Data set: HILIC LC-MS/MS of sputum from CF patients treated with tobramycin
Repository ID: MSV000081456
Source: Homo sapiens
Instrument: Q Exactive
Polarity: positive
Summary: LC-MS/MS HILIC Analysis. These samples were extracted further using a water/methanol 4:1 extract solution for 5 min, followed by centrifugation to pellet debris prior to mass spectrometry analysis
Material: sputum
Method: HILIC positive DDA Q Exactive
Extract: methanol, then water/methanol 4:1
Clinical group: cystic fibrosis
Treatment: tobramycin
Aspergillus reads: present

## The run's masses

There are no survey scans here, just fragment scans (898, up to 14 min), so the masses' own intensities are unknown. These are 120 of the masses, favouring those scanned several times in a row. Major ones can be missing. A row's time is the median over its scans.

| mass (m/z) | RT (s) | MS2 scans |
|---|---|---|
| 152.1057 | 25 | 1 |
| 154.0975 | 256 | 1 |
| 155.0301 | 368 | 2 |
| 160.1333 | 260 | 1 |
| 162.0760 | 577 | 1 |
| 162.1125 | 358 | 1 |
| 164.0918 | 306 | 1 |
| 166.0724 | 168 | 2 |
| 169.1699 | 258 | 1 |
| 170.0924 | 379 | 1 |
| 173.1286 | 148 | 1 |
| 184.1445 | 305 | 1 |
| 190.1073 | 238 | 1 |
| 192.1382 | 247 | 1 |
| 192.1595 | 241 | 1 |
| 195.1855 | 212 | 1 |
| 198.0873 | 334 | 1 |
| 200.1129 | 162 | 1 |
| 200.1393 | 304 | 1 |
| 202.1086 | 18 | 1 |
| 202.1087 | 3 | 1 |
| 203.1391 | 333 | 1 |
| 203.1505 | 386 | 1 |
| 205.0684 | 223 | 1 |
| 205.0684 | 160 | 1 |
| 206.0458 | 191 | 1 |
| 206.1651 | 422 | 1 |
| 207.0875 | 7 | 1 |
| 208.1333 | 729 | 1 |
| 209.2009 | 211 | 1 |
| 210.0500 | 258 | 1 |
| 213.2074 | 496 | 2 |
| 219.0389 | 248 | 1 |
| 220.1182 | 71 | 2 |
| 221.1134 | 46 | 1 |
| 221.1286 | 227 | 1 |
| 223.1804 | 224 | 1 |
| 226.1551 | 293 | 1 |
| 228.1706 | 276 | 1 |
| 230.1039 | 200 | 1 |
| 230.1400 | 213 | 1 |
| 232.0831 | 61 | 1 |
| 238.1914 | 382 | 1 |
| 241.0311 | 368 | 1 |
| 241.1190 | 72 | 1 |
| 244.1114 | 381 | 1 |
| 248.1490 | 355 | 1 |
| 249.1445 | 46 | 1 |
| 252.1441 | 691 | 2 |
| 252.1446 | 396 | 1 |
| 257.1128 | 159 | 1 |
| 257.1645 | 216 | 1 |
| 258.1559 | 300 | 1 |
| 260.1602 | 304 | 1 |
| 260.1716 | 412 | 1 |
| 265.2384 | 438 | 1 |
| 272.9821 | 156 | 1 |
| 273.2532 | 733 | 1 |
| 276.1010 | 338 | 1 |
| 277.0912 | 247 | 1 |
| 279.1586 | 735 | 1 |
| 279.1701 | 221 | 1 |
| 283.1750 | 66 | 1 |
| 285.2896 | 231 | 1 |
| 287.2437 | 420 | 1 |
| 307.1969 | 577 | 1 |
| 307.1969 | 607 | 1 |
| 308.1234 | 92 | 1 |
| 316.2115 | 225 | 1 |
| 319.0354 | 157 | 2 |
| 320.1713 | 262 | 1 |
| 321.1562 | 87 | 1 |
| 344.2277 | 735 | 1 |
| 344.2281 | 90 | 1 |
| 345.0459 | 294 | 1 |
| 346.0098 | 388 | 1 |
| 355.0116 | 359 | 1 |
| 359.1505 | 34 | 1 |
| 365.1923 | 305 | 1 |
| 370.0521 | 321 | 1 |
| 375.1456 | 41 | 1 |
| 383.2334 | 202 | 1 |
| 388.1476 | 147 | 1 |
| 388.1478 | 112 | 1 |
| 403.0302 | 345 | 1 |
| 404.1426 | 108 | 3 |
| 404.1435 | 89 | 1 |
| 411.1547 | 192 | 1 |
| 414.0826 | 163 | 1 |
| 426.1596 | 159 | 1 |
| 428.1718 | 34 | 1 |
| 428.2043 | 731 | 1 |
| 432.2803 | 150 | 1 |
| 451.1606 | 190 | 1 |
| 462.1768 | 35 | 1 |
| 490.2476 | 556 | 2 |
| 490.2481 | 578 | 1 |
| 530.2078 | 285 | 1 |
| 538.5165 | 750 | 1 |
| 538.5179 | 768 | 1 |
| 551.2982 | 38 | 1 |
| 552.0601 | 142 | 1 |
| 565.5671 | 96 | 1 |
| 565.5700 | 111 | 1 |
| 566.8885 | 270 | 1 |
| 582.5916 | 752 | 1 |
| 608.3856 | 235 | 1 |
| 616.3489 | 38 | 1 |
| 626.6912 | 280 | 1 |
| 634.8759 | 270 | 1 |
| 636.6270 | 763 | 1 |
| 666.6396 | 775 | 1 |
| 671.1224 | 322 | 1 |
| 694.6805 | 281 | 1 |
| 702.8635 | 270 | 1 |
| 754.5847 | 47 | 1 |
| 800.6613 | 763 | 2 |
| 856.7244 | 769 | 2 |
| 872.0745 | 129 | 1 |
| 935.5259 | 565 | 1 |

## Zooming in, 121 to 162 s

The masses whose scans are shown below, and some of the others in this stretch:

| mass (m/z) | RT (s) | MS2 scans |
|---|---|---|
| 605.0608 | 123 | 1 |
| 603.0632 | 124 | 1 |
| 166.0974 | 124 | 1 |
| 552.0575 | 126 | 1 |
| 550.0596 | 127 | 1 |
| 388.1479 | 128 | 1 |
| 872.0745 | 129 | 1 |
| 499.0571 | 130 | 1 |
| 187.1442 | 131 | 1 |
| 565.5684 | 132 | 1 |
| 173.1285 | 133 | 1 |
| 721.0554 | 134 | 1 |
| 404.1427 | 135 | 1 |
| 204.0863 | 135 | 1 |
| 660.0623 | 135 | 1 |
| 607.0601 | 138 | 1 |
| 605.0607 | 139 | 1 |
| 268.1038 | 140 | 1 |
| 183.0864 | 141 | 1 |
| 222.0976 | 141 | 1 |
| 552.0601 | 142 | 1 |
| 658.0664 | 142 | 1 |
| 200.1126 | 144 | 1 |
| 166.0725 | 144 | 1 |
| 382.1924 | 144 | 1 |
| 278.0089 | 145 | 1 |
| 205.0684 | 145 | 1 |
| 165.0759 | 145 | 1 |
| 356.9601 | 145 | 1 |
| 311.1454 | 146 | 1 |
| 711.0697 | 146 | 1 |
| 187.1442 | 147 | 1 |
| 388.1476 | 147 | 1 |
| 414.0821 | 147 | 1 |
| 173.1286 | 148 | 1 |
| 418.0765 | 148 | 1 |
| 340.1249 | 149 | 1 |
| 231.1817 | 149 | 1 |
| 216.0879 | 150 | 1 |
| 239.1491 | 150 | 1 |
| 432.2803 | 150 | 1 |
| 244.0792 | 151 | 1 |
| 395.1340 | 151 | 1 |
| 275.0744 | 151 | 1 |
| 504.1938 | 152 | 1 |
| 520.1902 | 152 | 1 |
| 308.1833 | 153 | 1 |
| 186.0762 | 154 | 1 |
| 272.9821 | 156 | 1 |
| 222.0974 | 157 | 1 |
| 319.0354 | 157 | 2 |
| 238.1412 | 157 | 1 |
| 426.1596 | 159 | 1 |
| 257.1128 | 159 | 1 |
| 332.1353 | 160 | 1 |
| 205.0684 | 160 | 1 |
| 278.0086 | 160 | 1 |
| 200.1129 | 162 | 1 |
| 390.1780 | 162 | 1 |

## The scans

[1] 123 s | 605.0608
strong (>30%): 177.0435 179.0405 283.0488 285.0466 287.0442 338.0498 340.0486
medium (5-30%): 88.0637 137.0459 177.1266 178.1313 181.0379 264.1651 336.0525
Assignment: Low-mass fragments fit 137.0459 C5H5N4O+.

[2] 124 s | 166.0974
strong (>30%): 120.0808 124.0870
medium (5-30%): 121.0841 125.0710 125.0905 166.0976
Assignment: Likely formula C8H11N3O ([M+H]+, ion C8H12N3O+).
Peaks:
  124.0870 C6H10N3+ loss of C2H2O
  125.0710 C6H9N2O+ loss of C2H3N
  166.0976 C8H12N3O+ (precursor)

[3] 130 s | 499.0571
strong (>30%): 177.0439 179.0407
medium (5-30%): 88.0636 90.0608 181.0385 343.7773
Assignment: No annotation.

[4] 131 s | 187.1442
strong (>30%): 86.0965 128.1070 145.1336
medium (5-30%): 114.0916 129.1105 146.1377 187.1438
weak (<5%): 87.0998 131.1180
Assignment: [M+H]+ of N-(5-acetamidopentyl)acetamide (C9H18N2O2); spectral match. CC(=O)NCCCCCNC(C)=O.
Peaks:
  86.0965 C5H12N+
  114.0916 C6H12NO+ loss of C3H7NO
  128.1070 C7H14NO+ loss of C2H5NO
  131.1180 C6H15N2O+ loss of C3H4O
  145.1336 C7H17N2O+ loss of C2H2O
  187.1438 C9H19N2O2+ (precursor)

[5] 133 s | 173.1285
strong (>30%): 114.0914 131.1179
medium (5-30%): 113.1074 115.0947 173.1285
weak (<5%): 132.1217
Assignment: Likely N-(4-acetamidobutyl)acetamide, CC(=O)NCCCCNC(C)=O (C8H16N2O2, [M+H]+).
Ranked candidates for C8H16N2O2 [M+H]+:
  N-(4-acetamidobutyl)acetamide, CC(=O)NCCCCNC(C)=O (0.77)
  none of these (0.23)
Peaks:
  113.1074 C6H13N2+ loss of C2H4O2
  114.0914 C6H12NO+ loss of C2H5NO
  131.1179 C6H15N2O+ loss of C2H2O
  173.1285 C8H17N2O2+ (precursor)

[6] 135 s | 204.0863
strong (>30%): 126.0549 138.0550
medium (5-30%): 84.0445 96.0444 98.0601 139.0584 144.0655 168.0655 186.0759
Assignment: N-acetylglucosamine, C8H15NO6, [M+H-H2O]+, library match (level 2). SMILES OC1C(O)C(CO)OC(O)C1NC(C)=O The spectrum does not separate it from N-Acetyl-D-Mannosamine (CC(O)=NC(C=O)C(O)C(O)C(O)CO).
Peaks:
  84.0445 C4H6NO+
  96.0444 C5H6NO+
  98.0601 C5H8NO+
  126.0549 C6H8NO2+ loss of C2H6O3
  138.0550 C7H8NO2+
  144.0655 C6H10NO3+ loss of C2H4O2
  168.0655 C8H10NO3+ loss of 2 H2O
  186.0759 C8H12NO4+ loss of H2O

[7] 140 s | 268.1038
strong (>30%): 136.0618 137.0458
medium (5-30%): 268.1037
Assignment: [M+H]+ of C10H13N5O4; a weak lead is Adenosine, Nc1ncnc2c1ncn2C1OC(CO)C(O)C1O or something close to it.
Ranked candidates for C10H13N5O4 [M+H]+:
  Adenosine, Nc1ncnc2c1ncn2C1OC(CO)C(O)C1O (0.47)
  2-(hydroxymethyl)-5-(2-imino-1H-purin-9-yl)oxolane-3,4-diol, N=c1nc2c(c[nH]1)ncn2C1OC(CO)C(O)C1O (0.06)
  2-(6-aminopurin-9-yl)-5-methoxyoxolane-3,4-diol, COC1OC(n2cnc3c(N)ncnc32)C(O)C1O (0.04)
  none of these (0.43)
Peaks:
  136.0618 C5H6N5+
  137.0458 C5H5N4O+
  268.1037 C10H14N5O4+ (precursor)

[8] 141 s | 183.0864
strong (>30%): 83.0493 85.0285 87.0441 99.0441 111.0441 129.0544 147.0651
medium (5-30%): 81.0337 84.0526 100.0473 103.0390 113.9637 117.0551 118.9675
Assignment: The ion is C6H15O6+. Likely class: Organooxygen compounds.
Peaks:
  81.0337 C5H5O+
  83.0493 C5H7O+
  85.0285 C4H5O2+
  87.0441 C4H7O2+
  99.0441 C5H7O2+
  103.0390 C4H7O3+
  111.0441 C6H7O2+
  117.0551 C5H9O3+
  129.0544 C6H9O3+ loss of 3 H2O
  147.0651 C6H11O4+ loss of 2 H2O

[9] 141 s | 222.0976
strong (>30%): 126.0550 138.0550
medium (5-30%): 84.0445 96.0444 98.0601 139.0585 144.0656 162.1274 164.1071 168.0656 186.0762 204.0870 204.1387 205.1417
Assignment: [M+H]+ of N-acetylglucosamine (C8H15NO6); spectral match. CC(=O)NC1C(O)OC(CO)C(O)C1O The spectrum does not separate it from N-Acetyl-D-Mannosamine (CC(O)=NC(C=O)C(O)C(O)C(O)CO).
Peaks:
  84.0445 C4H6NO+
  96.0444 C5H6NO+
  98.0601 C5H8NO+
  126.0550 C6H8NO2+
  138.0550 C7H8NO2+
  144.0656 C6H10NO3+ loss of C2H6O3
  168.0656 C8H10NO3+ loss of 3 H2O
  186.0762 C8H12NO4+ loss of 2 H2O
  204.0870 C8H14NO5+ loss of H2O

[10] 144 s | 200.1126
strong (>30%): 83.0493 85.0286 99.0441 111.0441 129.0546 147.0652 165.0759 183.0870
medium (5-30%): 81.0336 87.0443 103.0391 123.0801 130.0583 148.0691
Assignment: [M+NH4]+ of C6H14O6. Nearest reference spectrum Mannitol, C(O)C(O)C(O)C(O)C(O)CO; the fit is partial, so an isomer is as likely. Class: Organooxygen compounds.
Peaks:
  81.0336 C5H5O+
  83.0493 C5H7O+
  85.0286 C4H5O2+
  99.0441 C5H7O2+
  103.0391 C4H7O3+
  111.0441 C6H7O2+
  129.0546 C6H9O3+
  147.0652 C6H11O4+ loss of 2 H2O + NH3
  165.0759 C6H13O5+ loss of H2O + NH3
  183.0870 C6H15O6+ loss of NH3

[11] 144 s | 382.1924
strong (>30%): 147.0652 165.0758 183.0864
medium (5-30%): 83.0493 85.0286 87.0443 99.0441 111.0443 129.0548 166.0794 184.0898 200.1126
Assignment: Comes out with scan 10, and together they fit one molecule, C6H14O6, as [M+NH4]+ there and [2M+NH4]+ here. [2M+NH4]+ of C6H14O6; a weak lead is Mannitol, OCC(O)C(O)C(O)C(O)CO or something close to it. Another ion of the same compound would help confirm this.
Peaks:
  83.0493 C5H7O+
  85.0286 C4H5O2+
  87.0443 C4H7O2+
  99.0441 C5H7O2+
  111.0443 C6H7O2+
  129.0548 C6H9O3+
  147.0652 C6H11O4+
  165.0758 C6H13O5+
  183.0864 C6H15O6+

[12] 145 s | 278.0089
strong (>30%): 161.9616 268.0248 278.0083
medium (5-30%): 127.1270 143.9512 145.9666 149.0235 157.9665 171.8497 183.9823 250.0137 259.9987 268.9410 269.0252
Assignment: Precursor loses CO to 250.0137, C5H8O4 to 145.9666.

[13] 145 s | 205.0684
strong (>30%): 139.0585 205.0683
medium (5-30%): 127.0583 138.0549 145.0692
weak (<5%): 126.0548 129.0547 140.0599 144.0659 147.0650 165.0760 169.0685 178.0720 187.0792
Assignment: Comes out with scan 10, and the two masses fit one molecule, C6H14O6, as [M+NH4]+ there and [M+Na]+ here. So this ion is probably C6H14NaO6+.

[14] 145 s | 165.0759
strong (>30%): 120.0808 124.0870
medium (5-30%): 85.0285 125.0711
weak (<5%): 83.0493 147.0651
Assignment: Appears at about the same time as scan 10, and the two masses fit one molecule, C6H14O6, as [M+NH4]+ there and [M+H-H2O]+ here. Without that clue: Unassigned.

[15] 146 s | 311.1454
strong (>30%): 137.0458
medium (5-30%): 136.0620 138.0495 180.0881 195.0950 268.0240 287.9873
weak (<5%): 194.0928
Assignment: Low-mass fragments fit 137.0458 C5H5N4O+, 136.0620 C5H6N5+.

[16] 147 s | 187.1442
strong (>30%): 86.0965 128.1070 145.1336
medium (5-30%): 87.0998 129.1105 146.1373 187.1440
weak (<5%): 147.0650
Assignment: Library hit: N-(5-acetamidopentyl)acetamide; C9H18N2O2; [M+H]+; CC(=O)NCCCCCNC(C)=O. No standard was run, so an isomer is possible.
Peaks:
  86.0965 C5H12N+
  128.1070 C7H14NO+ loss of C2H5NO
  145.1336 C7H17N2O+ loss of C2H2O
  187.1440 C9H19N2O2+ (precursor)

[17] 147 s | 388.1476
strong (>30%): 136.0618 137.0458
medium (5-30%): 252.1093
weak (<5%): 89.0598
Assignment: Low-mass fragments fit 137.0458 C5H5N4O+, 136.0618 C5H6N5+. Often a marker: 136.0618 (protonated adenine); isomers are possible. Ranked ion formulas (unconfirmed): C14H22N5O8+, score 0.08.

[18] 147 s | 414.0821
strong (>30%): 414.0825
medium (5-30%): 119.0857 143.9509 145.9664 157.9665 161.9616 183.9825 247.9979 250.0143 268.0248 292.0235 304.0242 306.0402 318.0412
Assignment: Precursor loses C6H10O4 to 268.0248. Low-mass fragments fit 119.0857 C9H11+.

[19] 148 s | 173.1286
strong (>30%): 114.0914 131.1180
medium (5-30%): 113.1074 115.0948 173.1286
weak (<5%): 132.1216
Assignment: Likely N-(4-acetamidobutyl)acetamide, CC(=O)NCCCCNC(C)=O (C8H16N2O2, [M+H]+). Likely class: Carboxylic acids and derivatives.
Ranked candidates for C8H16N2O2 [M+H]+:
  N-(4-acetamidobutyl)acetamide, CC(=O)NCCCCNC(C)=O (0.77)
  none of these (0.23)
Peaks:
  113.1074 C6H13N2+ loss of C2H4O2
  114.0914 C6H12NO+ loss of C2H5NO
  131.1180 C6H15N2O+ loss of C2H2O
  173.1286 C8H17N2O2+ (precursor)

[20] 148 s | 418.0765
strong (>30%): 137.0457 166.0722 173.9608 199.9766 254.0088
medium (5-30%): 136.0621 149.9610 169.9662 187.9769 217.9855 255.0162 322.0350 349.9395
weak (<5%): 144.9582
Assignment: Low-mass fragments fit 166.0722 C6H8N5O+, 137.0457 C5H5N4O+, 136.0621 C5H6N5+.

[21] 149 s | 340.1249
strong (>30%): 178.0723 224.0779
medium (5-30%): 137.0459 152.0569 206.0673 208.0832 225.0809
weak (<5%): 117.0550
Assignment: Likely formula C13H17N5O6 ([M+H]+, ion C13H18N5O6+). Likely class: Purine nucleosides.
Ranked candidates for C13H17N5O6 [M+H]+:
  CC(Nc1nc2c(ncn2C2CC(O)C(CO)O2)c(=O)[nH]1)C(=O)O (0.34)
  none of these (0.66)
Peaks:
  117.0550 C5H9O3+
  137.0459 C5H5N4O+
  152.0569 C5H6N5O+
  178.0723 C7H8N5O+
  206.0673 C8H8N5O2+
  208.0832 C8H10N5O2+
  224.0779 C8H10N5O3+

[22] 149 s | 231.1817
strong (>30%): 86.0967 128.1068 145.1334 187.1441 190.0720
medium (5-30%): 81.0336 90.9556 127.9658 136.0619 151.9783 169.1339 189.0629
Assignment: Low-mass fragments fit 169.1339 C9H17N2O+, 145.1334 C7H17N2O+, 128.1068 C7H14NO+, 86.0967 C5H12N+. Often a marker: 86.0967 (leucine or isoleucine immonium); isomers are possible.

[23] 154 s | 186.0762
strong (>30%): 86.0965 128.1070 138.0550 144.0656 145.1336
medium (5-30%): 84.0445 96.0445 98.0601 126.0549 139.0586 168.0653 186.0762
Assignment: The ion is C8H12NO4+. May be an in-source fragment.
Peaks:
  84.0445 C4H6NO+
  86.0965 C5H12N+ loss of C3O4
  96.0445 C5H6NO+ loss of C3H6O3
  98.0601 C5H8NO+ loss of C3H4O3
  126.0549 C6H8NO2+ loss of C2H4O2
  138.0550 C7H8NO2+ loss of CH4O2
  144.0656 C6H10NO3+ loss of C2H2O
  168.0653 C8H10NO3+ loss of H2O
  186.0762 C8H12NO4+ (precursor)

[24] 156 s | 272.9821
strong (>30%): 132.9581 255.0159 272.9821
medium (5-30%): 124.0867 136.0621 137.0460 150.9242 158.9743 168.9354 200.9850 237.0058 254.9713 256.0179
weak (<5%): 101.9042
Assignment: Precursor loses H2O to 254.9713, HCl to 237.0058.

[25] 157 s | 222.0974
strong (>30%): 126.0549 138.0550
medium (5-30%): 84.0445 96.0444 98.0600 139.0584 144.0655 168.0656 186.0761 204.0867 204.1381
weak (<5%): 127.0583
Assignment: C8H15NO6, seen as [M+H]+. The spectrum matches N-acetylglucosamine, CC(=O)NC1C(O)OC(CO)C(O)C1O (MSI level 2). Alternative with the same formula: N-Acetyl-D-Mannosamine (CC(O)=NC(C=O)C(O)C(O)C(O)CO). Class: Organooxygen compounds.
Peaks:
  84.0445 C4H6NO+
  96.0444 C5H6NO+
  98.0600 C5H8NO+
  126.0549 C6H8NO2+
  138.0550 C7H8NO2+
  144.0655 C6H10NO3+ loss of C2H6O3
  168.0656 C8H10NO3+ loss of 3 H2O
  186.0761 C8H12NO4+ loss of 2 H2O
  204.0867 C8H14NO5+ loss of H2O

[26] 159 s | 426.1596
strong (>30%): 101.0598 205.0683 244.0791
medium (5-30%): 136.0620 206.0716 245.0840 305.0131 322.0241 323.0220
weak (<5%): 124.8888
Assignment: Ranked ion formulas (unconfirmed): C21H24N5O3S+, score 0.54. Top candidate: [M+H]+ of C21H23N5O3S. Assuming C21H24N5O3S+: fragments: 244.0791 C14H14NOS+, 205.0683 C12H13OS+, 136.0620 C5H6N5+, 101.0598 C5H9O2+.

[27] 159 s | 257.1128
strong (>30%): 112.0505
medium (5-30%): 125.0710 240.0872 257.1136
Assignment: Precursor loses C5H8O4 to 125.0710. Low-mass fragments fit 125.0710 C6H9N2O+, 112.0505 C4H6N3O+.

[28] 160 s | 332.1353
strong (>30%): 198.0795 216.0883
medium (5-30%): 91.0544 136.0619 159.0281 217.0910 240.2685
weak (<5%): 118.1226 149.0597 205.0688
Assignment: Low-mass fragments fit 136.0619 C5H6N5+, 91.0544 C7H7+. Often a marker: 136.0619 (protonated adenine), 91.0544 (benzyl or tropylium); isomers are possible.

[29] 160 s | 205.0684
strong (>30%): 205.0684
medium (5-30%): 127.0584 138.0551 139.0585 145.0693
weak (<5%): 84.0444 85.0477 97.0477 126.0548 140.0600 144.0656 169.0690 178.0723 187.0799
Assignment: The ion is C6H14NaO6+. Another ion of the same compound would help confirm this.

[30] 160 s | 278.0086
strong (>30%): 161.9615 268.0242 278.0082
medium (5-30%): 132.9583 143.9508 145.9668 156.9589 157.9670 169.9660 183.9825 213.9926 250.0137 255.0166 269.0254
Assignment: Precursor loses CO to 250.0137, C5H8O4 to 145.9668.

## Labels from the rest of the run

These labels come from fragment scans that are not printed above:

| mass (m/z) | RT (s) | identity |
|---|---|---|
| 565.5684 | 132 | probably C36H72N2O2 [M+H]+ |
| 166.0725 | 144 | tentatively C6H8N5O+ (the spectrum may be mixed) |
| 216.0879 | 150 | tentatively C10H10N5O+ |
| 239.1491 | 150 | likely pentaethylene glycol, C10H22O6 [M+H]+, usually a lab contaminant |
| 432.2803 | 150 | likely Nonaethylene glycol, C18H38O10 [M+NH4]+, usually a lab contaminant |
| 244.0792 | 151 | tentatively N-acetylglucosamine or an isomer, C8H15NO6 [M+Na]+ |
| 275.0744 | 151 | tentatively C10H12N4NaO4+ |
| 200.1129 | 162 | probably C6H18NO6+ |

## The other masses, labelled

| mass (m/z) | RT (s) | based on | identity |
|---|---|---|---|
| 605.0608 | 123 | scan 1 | unknown |
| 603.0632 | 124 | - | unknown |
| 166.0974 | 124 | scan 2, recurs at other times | probably C8H11N3O [M+H]+ (perhaps background, or a peak's tail) |
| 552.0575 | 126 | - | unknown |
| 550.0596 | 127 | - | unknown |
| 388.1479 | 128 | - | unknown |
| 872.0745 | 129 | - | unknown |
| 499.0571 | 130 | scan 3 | unknown |
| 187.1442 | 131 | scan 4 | putatively N-(5-acetamidopentyl)acetamide, C9H18N2O2 [M+H]+ |
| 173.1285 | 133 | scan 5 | likely N-(4-acetamidobutyl)acetamide, C8H16N2O2 [M+H]+ |
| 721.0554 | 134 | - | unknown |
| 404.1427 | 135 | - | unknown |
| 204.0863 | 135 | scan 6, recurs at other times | putatively N-acetylglucosamine or an isomer, C8H15NO6 [M+H-H2O]+ (perhaps background, or a peak's tail) |
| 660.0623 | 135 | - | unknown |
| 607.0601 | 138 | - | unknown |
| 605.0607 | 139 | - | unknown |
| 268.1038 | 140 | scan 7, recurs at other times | tentatively Adenosine or an isomer, C10H13N5O4 [M+H]+ (perhaps background, or a peak's tail) |
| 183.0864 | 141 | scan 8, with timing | probably [M+H]+ of the molecule that gives 200.1126 (tentatively Mannitol or an isomer) |
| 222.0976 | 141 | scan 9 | putatively N-acetylglucosamine or an isomer, C8H15NO6 [M+H]+ |
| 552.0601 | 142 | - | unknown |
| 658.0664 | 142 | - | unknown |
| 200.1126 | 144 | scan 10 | tentatively Mannitol or an isomer, C6H14O6 [M+NH4]+ |
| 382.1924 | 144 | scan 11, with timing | probably [2M+NH4]+ of the molecule that gives 200.1126 (tentatively Mannitol or an isomer) |
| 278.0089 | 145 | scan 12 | unknown |
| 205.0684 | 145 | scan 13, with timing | probably [M+Na]+ of the molecule that gives 200.1126 (tentatively Mannitol or an isomer) |
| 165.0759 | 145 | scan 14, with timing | probably [M+H-H2O]+ of the molecule that gives 200.1126 (tentatively Mannitol or an isomer) |
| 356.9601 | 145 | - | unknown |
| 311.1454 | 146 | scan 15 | unknown |
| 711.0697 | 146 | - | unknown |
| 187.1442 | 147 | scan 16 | putatively N-(5-acetamidopentyl)acetamide, C9H18N2O2 [M+H]+ |
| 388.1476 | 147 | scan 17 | unknown |
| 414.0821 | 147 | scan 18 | unknown |
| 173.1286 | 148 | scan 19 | likely N-(4-acetamidobutyl)acetamide, C8H16N2O2 [M+H]+ |
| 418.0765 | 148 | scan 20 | unknown |
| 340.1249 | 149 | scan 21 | probably C13H17N5O6 [M+H]+ |
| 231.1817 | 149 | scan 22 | unknown |
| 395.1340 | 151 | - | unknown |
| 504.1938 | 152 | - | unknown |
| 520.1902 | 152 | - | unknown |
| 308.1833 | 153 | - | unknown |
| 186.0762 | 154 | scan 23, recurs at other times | C8H12NO4+ (perhaps background, or a peak's tail) |
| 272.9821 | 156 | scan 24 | unknown |
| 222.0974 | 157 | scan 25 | putatively N-acetylglucosamine or an isomer, C8H15NO6 [M+H]+ |
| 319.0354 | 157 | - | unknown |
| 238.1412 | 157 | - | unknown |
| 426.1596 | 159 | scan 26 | unknown |
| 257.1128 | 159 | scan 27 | unknown |
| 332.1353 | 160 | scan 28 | unknown |
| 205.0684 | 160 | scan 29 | probably C6H14NaO6+ |
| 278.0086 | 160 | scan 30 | unknown |
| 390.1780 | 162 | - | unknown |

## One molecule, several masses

- At 144 s, 5 masses probably come from one molecule, tentatively Mannitol or an isomer (C6H14O6): 200.1126 [M+NH4]+, 183.0864 [M+H]+, 205.0684 [M+Na]+, 165.0759 [M+H-H2O]+ and 382.1924 [2M+NH4]+.